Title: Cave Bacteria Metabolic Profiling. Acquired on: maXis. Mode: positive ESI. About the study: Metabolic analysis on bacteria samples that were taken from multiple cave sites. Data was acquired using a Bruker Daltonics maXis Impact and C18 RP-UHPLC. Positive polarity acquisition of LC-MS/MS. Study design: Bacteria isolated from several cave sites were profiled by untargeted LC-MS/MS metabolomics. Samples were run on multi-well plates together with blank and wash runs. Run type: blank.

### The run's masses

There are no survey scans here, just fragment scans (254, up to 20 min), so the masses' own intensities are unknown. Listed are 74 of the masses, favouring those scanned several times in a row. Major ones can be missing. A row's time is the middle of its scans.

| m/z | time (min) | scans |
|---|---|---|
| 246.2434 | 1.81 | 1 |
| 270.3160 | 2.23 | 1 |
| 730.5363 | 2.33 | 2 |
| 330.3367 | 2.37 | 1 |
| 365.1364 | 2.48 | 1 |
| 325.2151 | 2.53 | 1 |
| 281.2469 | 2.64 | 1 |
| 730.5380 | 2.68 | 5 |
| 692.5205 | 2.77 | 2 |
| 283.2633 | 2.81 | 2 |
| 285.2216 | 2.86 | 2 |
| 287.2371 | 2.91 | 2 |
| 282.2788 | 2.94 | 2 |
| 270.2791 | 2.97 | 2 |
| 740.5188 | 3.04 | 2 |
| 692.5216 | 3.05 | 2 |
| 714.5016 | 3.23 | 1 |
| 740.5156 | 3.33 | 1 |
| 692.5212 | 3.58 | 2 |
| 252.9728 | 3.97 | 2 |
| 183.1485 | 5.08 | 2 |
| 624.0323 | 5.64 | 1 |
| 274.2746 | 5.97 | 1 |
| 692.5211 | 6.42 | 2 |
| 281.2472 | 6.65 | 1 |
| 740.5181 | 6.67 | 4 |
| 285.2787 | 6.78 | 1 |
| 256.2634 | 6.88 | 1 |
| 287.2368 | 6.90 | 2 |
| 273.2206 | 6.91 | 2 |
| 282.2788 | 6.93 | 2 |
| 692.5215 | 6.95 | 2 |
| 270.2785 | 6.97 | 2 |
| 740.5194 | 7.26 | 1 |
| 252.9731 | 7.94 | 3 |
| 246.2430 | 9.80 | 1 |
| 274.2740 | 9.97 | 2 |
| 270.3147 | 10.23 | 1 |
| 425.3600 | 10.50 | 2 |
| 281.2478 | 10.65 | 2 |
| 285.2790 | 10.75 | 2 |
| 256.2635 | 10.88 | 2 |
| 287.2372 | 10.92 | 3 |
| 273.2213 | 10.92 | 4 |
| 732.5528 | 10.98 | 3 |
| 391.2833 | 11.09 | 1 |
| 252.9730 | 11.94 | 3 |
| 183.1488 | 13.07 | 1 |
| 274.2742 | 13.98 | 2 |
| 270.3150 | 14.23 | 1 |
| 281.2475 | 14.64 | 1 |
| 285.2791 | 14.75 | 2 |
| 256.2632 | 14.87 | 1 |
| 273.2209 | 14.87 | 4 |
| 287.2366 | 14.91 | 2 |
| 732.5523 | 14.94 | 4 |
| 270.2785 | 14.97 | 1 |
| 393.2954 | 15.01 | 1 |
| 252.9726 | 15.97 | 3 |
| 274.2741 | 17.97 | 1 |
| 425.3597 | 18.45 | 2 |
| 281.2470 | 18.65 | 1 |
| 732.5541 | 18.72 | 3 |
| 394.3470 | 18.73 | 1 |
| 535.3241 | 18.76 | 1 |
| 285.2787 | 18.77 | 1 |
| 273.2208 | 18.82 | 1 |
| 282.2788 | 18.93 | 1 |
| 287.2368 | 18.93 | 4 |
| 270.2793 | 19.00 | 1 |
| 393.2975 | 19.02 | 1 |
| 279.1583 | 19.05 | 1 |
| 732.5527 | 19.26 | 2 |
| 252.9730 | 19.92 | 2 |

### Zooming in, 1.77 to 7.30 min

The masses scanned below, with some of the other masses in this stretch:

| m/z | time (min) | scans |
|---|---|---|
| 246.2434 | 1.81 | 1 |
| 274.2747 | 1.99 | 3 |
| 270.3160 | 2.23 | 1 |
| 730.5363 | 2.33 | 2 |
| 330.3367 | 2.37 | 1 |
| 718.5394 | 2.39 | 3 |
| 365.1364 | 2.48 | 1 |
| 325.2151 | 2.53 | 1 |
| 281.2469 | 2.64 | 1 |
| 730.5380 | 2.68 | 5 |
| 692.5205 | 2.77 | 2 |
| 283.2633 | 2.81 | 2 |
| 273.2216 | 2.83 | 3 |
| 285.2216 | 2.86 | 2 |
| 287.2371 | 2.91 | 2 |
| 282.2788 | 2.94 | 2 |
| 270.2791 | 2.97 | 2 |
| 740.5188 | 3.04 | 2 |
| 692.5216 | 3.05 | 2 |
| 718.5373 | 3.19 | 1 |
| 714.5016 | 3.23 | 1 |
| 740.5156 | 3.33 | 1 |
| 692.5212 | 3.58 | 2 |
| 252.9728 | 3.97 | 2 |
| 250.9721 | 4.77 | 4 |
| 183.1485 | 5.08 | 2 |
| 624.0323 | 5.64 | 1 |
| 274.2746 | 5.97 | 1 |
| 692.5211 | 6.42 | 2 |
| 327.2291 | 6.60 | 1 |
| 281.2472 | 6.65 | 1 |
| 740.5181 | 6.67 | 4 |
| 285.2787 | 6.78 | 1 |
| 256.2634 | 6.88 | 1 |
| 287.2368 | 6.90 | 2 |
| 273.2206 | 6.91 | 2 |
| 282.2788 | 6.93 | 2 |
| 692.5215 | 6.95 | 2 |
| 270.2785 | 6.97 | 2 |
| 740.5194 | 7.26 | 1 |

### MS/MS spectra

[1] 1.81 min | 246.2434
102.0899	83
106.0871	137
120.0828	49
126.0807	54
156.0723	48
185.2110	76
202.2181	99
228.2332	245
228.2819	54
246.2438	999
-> Best ion formula, uncertain: C14H32NO2+.

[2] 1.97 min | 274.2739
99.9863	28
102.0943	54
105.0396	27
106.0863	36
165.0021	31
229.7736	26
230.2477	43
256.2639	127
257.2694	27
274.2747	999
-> Best ion formula, uncertain: C16H36NO2+.

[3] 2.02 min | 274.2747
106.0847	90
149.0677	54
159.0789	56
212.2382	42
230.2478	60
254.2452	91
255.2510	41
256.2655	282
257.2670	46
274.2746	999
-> Best ion formula, uncertain: C16H36NO2+. Estimated probability 0.85.
Peaks:
106.0847 = C4H12NO2+ (loss of C12H24)
212.2382 = C14H30N+ (loss of C2H6O2)
230.2478 = C14H32NO+ (loss of C2H4O)
256.2655 = C16H34NO+ (loss of H2O)
274.2746 = C16H36NO2+ precursor
Structure candidates for C16H32O2 [M+NH4]+, most likely first:
Palmitic acid, CCCCCCCCCCCCCCCC(=O)O: 0.24
something else: 0.76

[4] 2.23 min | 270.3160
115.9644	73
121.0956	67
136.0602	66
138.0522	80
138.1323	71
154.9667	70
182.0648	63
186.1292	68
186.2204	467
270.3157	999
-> Best ion formula, uncertain: C18H40N+.

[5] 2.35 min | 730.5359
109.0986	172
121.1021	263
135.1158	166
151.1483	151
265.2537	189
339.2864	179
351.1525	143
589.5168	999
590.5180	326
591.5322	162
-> Level 3: PE 35:2 | C40H76NO8P | [M+H]+. Only the total of carbons and double bonds is known.
Peaks:
121.1021 = C9H13+
135.1158 = C10H15+
151.1483 = C11H19+
265.2537 = C18H33O+
339.2864 = C21H39O3+
589.5168 = C38H69O4+ (loss of C2H8NO4P)

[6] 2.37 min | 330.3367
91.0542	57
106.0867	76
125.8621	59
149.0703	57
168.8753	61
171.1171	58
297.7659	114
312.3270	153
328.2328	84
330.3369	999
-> Best ion formula, uncertain: C20H44NO2+.

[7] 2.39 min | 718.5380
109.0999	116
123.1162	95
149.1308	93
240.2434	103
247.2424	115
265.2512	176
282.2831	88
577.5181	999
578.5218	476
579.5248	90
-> phosphatidylethanolamine; PE 34:1; C39H76NO8P; [M+H]+.
Peaks:
109.0999 = C8H13+
123.1162 = C9H15+
149.1308 = C11H17+
247.2424 = C18H31+
265.2512 = C18H33O+
577.5181 = C37H69O4+ (loss of C2H8NO4P)

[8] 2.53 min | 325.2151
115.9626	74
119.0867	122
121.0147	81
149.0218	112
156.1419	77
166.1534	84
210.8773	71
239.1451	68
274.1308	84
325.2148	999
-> Ion formula C20H30NaO2+; adduct and structure open. Another ion of the same compound would help confirm this.

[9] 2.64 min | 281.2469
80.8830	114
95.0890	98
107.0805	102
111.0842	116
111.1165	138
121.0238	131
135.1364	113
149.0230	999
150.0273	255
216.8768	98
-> Small ions: 111.1165 C8H15+. Formula: undetermined. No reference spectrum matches.

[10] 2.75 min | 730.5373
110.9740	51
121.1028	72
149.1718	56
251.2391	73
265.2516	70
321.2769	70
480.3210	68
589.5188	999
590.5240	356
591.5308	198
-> phosphatidylethanolamine; PE 35:2; C40H76NO8P; [M+H]+.
Peaks:
121.1028 = C9H13+
251.2391 = C17H31O+
265.2516 = C18H33O+
321.2769 = C21H37O2+
589.5188 = C38H69O4+ (loss of C2H8NO4P)

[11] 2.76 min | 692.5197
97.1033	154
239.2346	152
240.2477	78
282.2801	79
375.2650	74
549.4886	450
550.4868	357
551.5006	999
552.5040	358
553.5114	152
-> phosphatidylethanolamine; PE 32:0; C37H74NO8P; [M+H]+. Only the total of carbons and double bonds is known.
Peaks:
239.2346 = C16H31O+
282.2801 = C18H36NO+
549.4886 = C35H65O4+
550.4868 = C34H64NO4+
551.5006 = C35H67O4+ (loss of C2H8NO4P)

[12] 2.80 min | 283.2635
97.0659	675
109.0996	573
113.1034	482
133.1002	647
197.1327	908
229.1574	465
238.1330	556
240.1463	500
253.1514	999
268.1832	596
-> Best ion formula, uncertain: C18H35O2+. Some main peaks are unassigned, so the spectrum may be mixed.

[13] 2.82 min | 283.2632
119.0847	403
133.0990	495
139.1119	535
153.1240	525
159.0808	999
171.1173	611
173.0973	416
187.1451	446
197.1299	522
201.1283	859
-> Best ion formula, uncertain: C18H35O2+. A better scan would help confirm this. Some main peaks are unassigned, so the spectrum may be mixed.

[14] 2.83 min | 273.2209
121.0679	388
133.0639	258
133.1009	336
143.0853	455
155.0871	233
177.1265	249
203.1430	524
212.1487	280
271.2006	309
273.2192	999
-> Best ion formula, uncertain: C19H29O+.

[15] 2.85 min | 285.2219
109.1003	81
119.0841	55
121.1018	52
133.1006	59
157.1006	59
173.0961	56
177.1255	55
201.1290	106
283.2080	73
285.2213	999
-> Best ion formula, uncertain: C20H29O+. Estimated probability 0.85.
Peaks:
109.1003 = C8H13+ (loss of C12H16O)
119.0841 = C9H11+ (loss of C11H18O)
121.1018 = C9H13+ (loss of C11H16O)
133.1006 = C10H13+ (loss of C10H16O)
157.1006 = C12H13+ (loss of C8H16O)
173.0961 = C12H13O+ (loss of C8H16)
177.1255 = C12H17O+ (loss of C8H12)
201.1290 = C14H17O+ (loss of C6H12)
285.2213 = C20H29O+ precursor

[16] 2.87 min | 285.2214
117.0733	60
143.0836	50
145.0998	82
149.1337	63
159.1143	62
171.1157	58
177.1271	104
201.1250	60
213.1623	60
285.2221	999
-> Best ion formula, uncertain: C20H29O+. Estimated probability 0.85.
Peaks:
145.0998 = C11H13+ (loss of C9H16O)
149.1337 = C11H17+ (loss of C9H12O)
171.1157 = C13H15+ (loss of C7H14O)
177.1271 = C12H17O+ (loss of C8H12)
213.1623 = C16H21+ (loss of C4H8O)
285.2221 = C20H29O+ precursor

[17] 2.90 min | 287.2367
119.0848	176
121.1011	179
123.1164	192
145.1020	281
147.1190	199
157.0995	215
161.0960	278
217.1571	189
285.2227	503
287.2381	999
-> Ion formula C20H31O+; adduct and structure open. Estimated probability 0.99.
Peaks:
119.0848 = C9H11+ (loss of C11H20O)
121.1011 = C9H13+ (loss of C11H18O)
123.1164 = C9H15+ (loss of C11H16O)
145.1020 = C11H13+ (loss of C9H18O)
157.0995 = C12H13+ (loss of C8H18O)
161.0960 = C11H13O+ (loss of C9H18)
217.1571 = C15H21O+ (loss of C5H10)
287.2381 = C20H31O+ precursor

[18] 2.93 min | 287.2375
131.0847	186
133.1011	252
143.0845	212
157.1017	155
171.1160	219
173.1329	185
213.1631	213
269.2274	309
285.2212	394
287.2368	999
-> Ion formula C20H31O+; adduct and structure open. Estimated probability 1.00.
Peaks:
131.0847 = C10H11+ (loss of C10H20O)
133.1011 = C10H13+ (loss of C10H18O)
143.0845 = C11H11+ (loss of C9H20O)
157.1017 = C12H13+ (loss of C8H18O)
171.1160 = C13H15+ (loss of C7H16O)
173.1329 = C13H17+ (loss of C7H14O)
213.1631 = C16H21+ (loss of C4H10O)
269.2274 = C20H29+ (loss of H2O)
287.2368 = C20H31O+ precursor

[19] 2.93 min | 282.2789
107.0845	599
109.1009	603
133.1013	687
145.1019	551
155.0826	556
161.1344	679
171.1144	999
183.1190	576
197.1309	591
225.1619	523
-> Best ion formula, uncertain: C18H36NO+. A better scan would help confirm this. Some main peaks are unassigned, so the spectrum may be mixed.

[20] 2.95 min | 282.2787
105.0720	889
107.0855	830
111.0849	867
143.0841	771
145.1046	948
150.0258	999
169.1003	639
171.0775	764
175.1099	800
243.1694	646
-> Best ion formula, uncertain: C18H36NO+. A better scan would help confirm this. Some main peaks are unassigned, so the spectrum may be mixed.

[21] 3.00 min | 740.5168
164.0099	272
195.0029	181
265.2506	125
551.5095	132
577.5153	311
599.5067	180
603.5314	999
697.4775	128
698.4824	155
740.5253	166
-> A weak lead: PE 34:1, C39H76NO8P, [M+Na]+. Another ion of the same compound would help confirm this. Estimated probability 0.57.
Peaks:
195.0029 = C3H9NaO6P+
551.5095 = C35H67O4+ (loss of C4H9NNaO4P)
599.5067 = C37H68NaO4+ (loss of C2H8NO4P)
697.4775 = C37H71NaO8P+ (loss of C2H5N)
740.5253 = C39H76NNaO8P+ precursor

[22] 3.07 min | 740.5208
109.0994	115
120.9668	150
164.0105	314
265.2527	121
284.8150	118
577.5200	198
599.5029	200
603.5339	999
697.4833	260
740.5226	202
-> Best ion formula, uncertain: C41H75NO8P+. Estimated probability 0.57.
Peaks:
109.0994 = C8H13+
120.9668 = C2H2O4P+
164.0105 = C4H7NO4P+
265.2527 = C18H33O+
577.5200 = C37H69O4+ (loss of C4H6NO4P)
599.5029 = C39H67O4+ (loss of C2H8NO4P)
697.4833 = C39H70O8P+ (loss of C2H5N)
740.5226 = C41H75NO8P+ precursor

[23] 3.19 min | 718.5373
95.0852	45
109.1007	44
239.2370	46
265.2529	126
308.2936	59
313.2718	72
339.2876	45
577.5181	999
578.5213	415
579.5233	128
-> [M+H]+ of PE 34:1, C39H76NO8P (rule-based lipid annotation). Only the total of carbons and double bonds is known.
Peaks:
95.0852 = C7H11+
109.1007 = C8H13+
239.2370 = C16H31O+
265.2529 = C18H33O+
308.2936 = C20H38NO+
313.2718 = C19H37O3+
339.2876 = C21H39O3+
577.5181 = C37H69O4+ (loss of C2H8NO4P)

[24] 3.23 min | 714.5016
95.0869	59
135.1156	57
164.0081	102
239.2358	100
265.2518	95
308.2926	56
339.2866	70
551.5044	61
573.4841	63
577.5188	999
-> Best ion formula, uncertain: C39H73NO8P+. Estimated probability 0.85.
Peaks:
95.0869 = C7H11+
135.1156 = C10H15+
239.2358 = C16H31O+
265.2518 = C18H33O+
308.2926 = C20H38NO+
339.2866 = C21H39O3+
551.5044 = C35H67O4+ (loss of C4H6NO4P)
573.4841 = C37H65O4+ (loss of C2H8NO4P)
577.5188 = C37H69O4+ (loss of C2H4NO4P)

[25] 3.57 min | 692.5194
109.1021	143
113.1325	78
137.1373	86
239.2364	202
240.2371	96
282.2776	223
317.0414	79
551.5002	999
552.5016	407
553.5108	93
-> Lipid: PE 32:0 (C37H74NO8P, [M+H]+). Sum composition; the individual chains are not resolved.
Peaks:
109.1021 = C8H13+
113.1325 = C8H17+
239.2364 = C16H31O+
282.2776 = C18H36NO+
551.5002 = C35H67O4+ (loss of C2H8NO4P)

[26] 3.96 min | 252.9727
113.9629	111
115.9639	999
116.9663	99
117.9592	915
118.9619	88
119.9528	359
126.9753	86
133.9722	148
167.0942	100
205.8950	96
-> Reads as inorganic or metal-containing ion. A better scan would help confirm this. Estimated probability 0.78.

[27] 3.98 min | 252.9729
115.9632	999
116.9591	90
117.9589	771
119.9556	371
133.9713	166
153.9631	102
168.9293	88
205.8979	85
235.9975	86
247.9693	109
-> Reads as inorganic or metal-containing ion. A better scan would help confirm this. Estimated probability 0.77.

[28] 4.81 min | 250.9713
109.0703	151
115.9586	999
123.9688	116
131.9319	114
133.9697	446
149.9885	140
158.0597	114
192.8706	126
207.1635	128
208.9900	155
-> Formula candidates: C7H8ClN2O2S2+, score 0.09. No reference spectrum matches.

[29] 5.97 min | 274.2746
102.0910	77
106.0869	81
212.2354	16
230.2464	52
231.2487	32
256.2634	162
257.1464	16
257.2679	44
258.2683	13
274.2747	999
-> Ion formula C16H36NO2+; adduct and structure open. Estimated probability 0.91.
Peaks:
102.0910 = C5H12NO+ (loss of C11H24O)
106.0869 = C4H12NO2+ (loss of C12H24)
212.2354 = C14H30N+ (loss of C2H6O2)
230.2464 = C14H32NO+ (loss of C2H4O)
256.2634 = C16H34NO+ (loss of H2O)
274.2747 = C16H36NO2+ precursor
Structure candidates, most likely first:
Palmitic acid, CCCCCCCCCCCCCCCC(=O)O as [M+NH4]+: 0.24
Lauryldiethanolamine, CCCCCCCCCCCCN(CCO)CCO as [M+H]+: 0.13
Methyl pentadecanoate, CCCCCCCCCCCCCCC(=O)OC as [M+NH4]+: 0.03
something else: 0.60

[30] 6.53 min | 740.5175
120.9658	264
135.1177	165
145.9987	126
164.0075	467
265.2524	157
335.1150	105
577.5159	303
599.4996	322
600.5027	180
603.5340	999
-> A weak lead: PE 34:1, C39H76NO8P, [M+Na]+. Estimated probability 0.57.
Peaks:
135.1177 = C10H15+
164.0075 = C2H8NNaO4P+
599.4996 = C37H68NaO4+ (loss of C2H8NO4P)
603.5340 = C37H72NaO4+ (loss of C2H4NO4P)

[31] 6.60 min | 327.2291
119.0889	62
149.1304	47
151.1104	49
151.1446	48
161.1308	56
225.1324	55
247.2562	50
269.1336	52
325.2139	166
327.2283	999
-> Best ion formula, uncertain: C20H32NaO2+. Another ion of the same compound would help confirm this.

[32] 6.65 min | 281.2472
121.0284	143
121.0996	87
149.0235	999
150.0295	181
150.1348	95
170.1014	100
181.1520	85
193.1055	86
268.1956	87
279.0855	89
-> Best ion formula, uncertain: C18H33O2+. Some main peaks are unassigned, so the spectrum may be mixed.

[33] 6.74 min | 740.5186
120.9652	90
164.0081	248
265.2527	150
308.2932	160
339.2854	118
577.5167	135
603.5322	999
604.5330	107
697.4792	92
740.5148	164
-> Best ion formula, uncertain: C39H76NNaO8P+. Estimated probability 0.57.
Peaks:
164.0081 = C2H8NNaO4P+
603.5322 = C37H72NaO4+ (loss of C2H4NO4P)
697.4792 = C37H71NaO8P+ (loss of C2H5N)
740.5148 = C39H76NNaO8P+ precursor

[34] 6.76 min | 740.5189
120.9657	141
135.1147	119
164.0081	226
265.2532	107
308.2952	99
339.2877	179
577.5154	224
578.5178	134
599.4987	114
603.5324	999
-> A weak lead: PE 36:4, C41H74NO8P, [M+H]+. Estimated probability 0.57.
Peaks:
265.2532 = C18H33O+
308.2952 = C20H38NO+
339.2877 = C21H39O3+
578.5178 = C36H68NO4+ (loss of C5H7O4P)

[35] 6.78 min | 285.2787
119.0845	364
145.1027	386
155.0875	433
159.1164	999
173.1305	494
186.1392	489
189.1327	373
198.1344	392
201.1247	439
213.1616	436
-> Best ion formula, uncertain: C18H37O2+. A better scan would help confirm this. Some main peaks are unassigned, so the spectrum may be mixed.

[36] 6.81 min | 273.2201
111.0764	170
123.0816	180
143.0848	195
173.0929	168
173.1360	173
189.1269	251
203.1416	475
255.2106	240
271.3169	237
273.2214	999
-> Best ion formula, uncertain: C19H29O+.

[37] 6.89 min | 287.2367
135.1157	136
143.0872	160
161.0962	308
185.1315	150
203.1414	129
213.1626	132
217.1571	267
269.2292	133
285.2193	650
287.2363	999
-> Ion formula C20H31O+; adduct and structure open. Estimated probability 1.00.
Peaks:
135.1157 = C10H15+ (loss of C10H16O)
143.0872 = C11H11+ (loss of C9H20O)
161.0962 = C11H13O+ (loss of C9H18)
185.1315 = C14H17+ (loss of C6H14O)
203.1414 = C14H19O+ (loss of C6H12)
213.1626 = C16H21+ (loss of C4H10O)
217.1571 = C15H21O+ (loss of C5H10)
269.2292 = C20H29+ (loss of H2O)
287.2363 = C20H31O+ precursor

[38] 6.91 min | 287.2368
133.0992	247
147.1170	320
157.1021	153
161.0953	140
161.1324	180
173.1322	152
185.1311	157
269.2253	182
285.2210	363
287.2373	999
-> Ion formula C20H31O+; adduct and structure open. Estimated probability 1.00.
Peaks:
147.1170 = C11H15+ (loss of C9H16O)
157.1021 = C12H13+ (loss of C8H18O)
161.0953 = C11H13O+ (loss of C9H18)
161.1324 = C12H17+ (loss of C8H14O)
173.1322 = C13H17+ (loss of C7H14O)
185.1311 = C14H17+ (loss of C6H14O)
269.2253 = C20H29+ (loss of H2O)
287.2373 = C20H31O+ precursor

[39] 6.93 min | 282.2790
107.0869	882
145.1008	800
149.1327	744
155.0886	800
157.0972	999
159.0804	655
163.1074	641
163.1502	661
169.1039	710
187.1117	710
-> Best ion formula, uncertain: C18H36NO+. A better scan would help confirm this. Some main peaks are unassigned, so the spectrum may be mixed.

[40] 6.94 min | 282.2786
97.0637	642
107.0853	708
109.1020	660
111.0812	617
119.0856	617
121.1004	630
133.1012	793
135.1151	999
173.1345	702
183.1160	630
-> Best ion formula, uncertain: C18H36NO+. A better scan would help confirm this. Some main peaks are unassigned, so the spectrum may be mixed.

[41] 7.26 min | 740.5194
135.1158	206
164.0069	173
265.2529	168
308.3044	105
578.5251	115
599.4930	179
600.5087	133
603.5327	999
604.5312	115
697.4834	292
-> Formula candidates: C39H76NNaO8P+, score 0.16. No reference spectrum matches.

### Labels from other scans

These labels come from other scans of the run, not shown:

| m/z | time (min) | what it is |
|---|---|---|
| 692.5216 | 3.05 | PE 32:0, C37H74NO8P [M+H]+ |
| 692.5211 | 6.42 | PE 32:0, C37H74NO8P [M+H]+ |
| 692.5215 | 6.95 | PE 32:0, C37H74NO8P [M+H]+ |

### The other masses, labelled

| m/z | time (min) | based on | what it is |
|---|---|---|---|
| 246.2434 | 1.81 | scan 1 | tentatively C14H32NO2+ |
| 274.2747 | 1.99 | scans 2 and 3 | tentatively C16H36NO2+ |
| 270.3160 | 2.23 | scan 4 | tentatively C18H40N+ |
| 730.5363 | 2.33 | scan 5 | PE 35:2, C40H76NO8P [M+H]+ |
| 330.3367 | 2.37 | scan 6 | tentatively C20H44NO2+ |
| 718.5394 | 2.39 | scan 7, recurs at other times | PE 34:1, C39H76NO8P [M+H]+ (perhaps background, or a peak's tail) |
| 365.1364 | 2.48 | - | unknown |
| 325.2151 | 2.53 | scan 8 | probably C20H30NaO2+ |
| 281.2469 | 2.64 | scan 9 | unknown |
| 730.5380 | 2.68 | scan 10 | PE 35:2, C40H76NO8P [M+H]+ |
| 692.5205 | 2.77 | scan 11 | PE 32:0, C37H74NO8P [M+H]+ |
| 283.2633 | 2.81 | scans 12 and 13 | tentatively C18H35O2+ (the spectrum may be mixed) |
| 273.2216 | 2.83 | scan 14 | tentatively C19H29O+ |
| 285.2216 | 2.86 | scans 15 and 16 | tentatively C20H29O+ |
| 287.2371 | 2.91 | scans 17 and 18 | C20H31O+ |
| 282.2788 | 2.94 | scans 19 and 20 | tentatively C18H36NO+ (the spectrum may be mixed) |
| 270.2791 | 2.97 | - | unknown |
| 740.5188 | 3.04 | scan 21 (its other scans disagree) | tentatively PE 34:1, C39H76NO8P [M+Na]+ |
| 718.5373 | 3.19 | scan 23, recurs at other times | PE 34:1, C39H76NO8P [M+H]+ (perhaps background, or a peak's tail) |
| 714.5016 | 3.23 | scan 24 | tentatively C39H73NO8P+ |
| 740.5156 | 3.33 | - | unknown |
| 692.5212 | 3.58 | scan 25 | PE 32:0, C37H74NO8P [M+H]+ |
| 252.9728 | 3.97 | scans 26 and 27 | probably an inorganic or metal-containing ion |
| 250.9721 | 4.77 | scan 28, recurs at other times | unknown (perhaps background, or a peak's tail) |
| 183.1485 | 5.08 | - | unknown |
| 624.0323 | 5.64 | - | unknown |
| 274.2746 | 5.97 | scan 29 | C16H36NO2+ |
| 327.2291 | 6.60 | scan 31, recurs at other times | tentatively C20H32NaO2+ (perhaps background, or a peak's tail) |
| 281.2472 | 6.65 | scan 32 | tentatively C18H33O2+ (the spectrum may be mixed) |
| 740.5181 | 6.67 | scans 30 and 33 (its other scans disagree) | tentatively PE 34:1, C39H76NO8P [M+Na]+ |
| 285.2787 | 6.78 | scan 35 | tentatively C18H37O2+ (the spectrum may be mixed) |
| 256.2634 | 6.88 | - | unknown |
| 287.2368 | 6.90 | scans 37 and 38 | C20H31O+ |
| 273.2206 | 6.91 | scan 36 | tentatively C19H29O+ |
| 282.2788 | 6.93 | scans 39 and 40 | tentatively C18H36NO+ (the spectrum may be mixed) |
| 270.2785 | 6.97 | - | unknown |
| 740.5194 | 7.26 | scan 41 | unknown |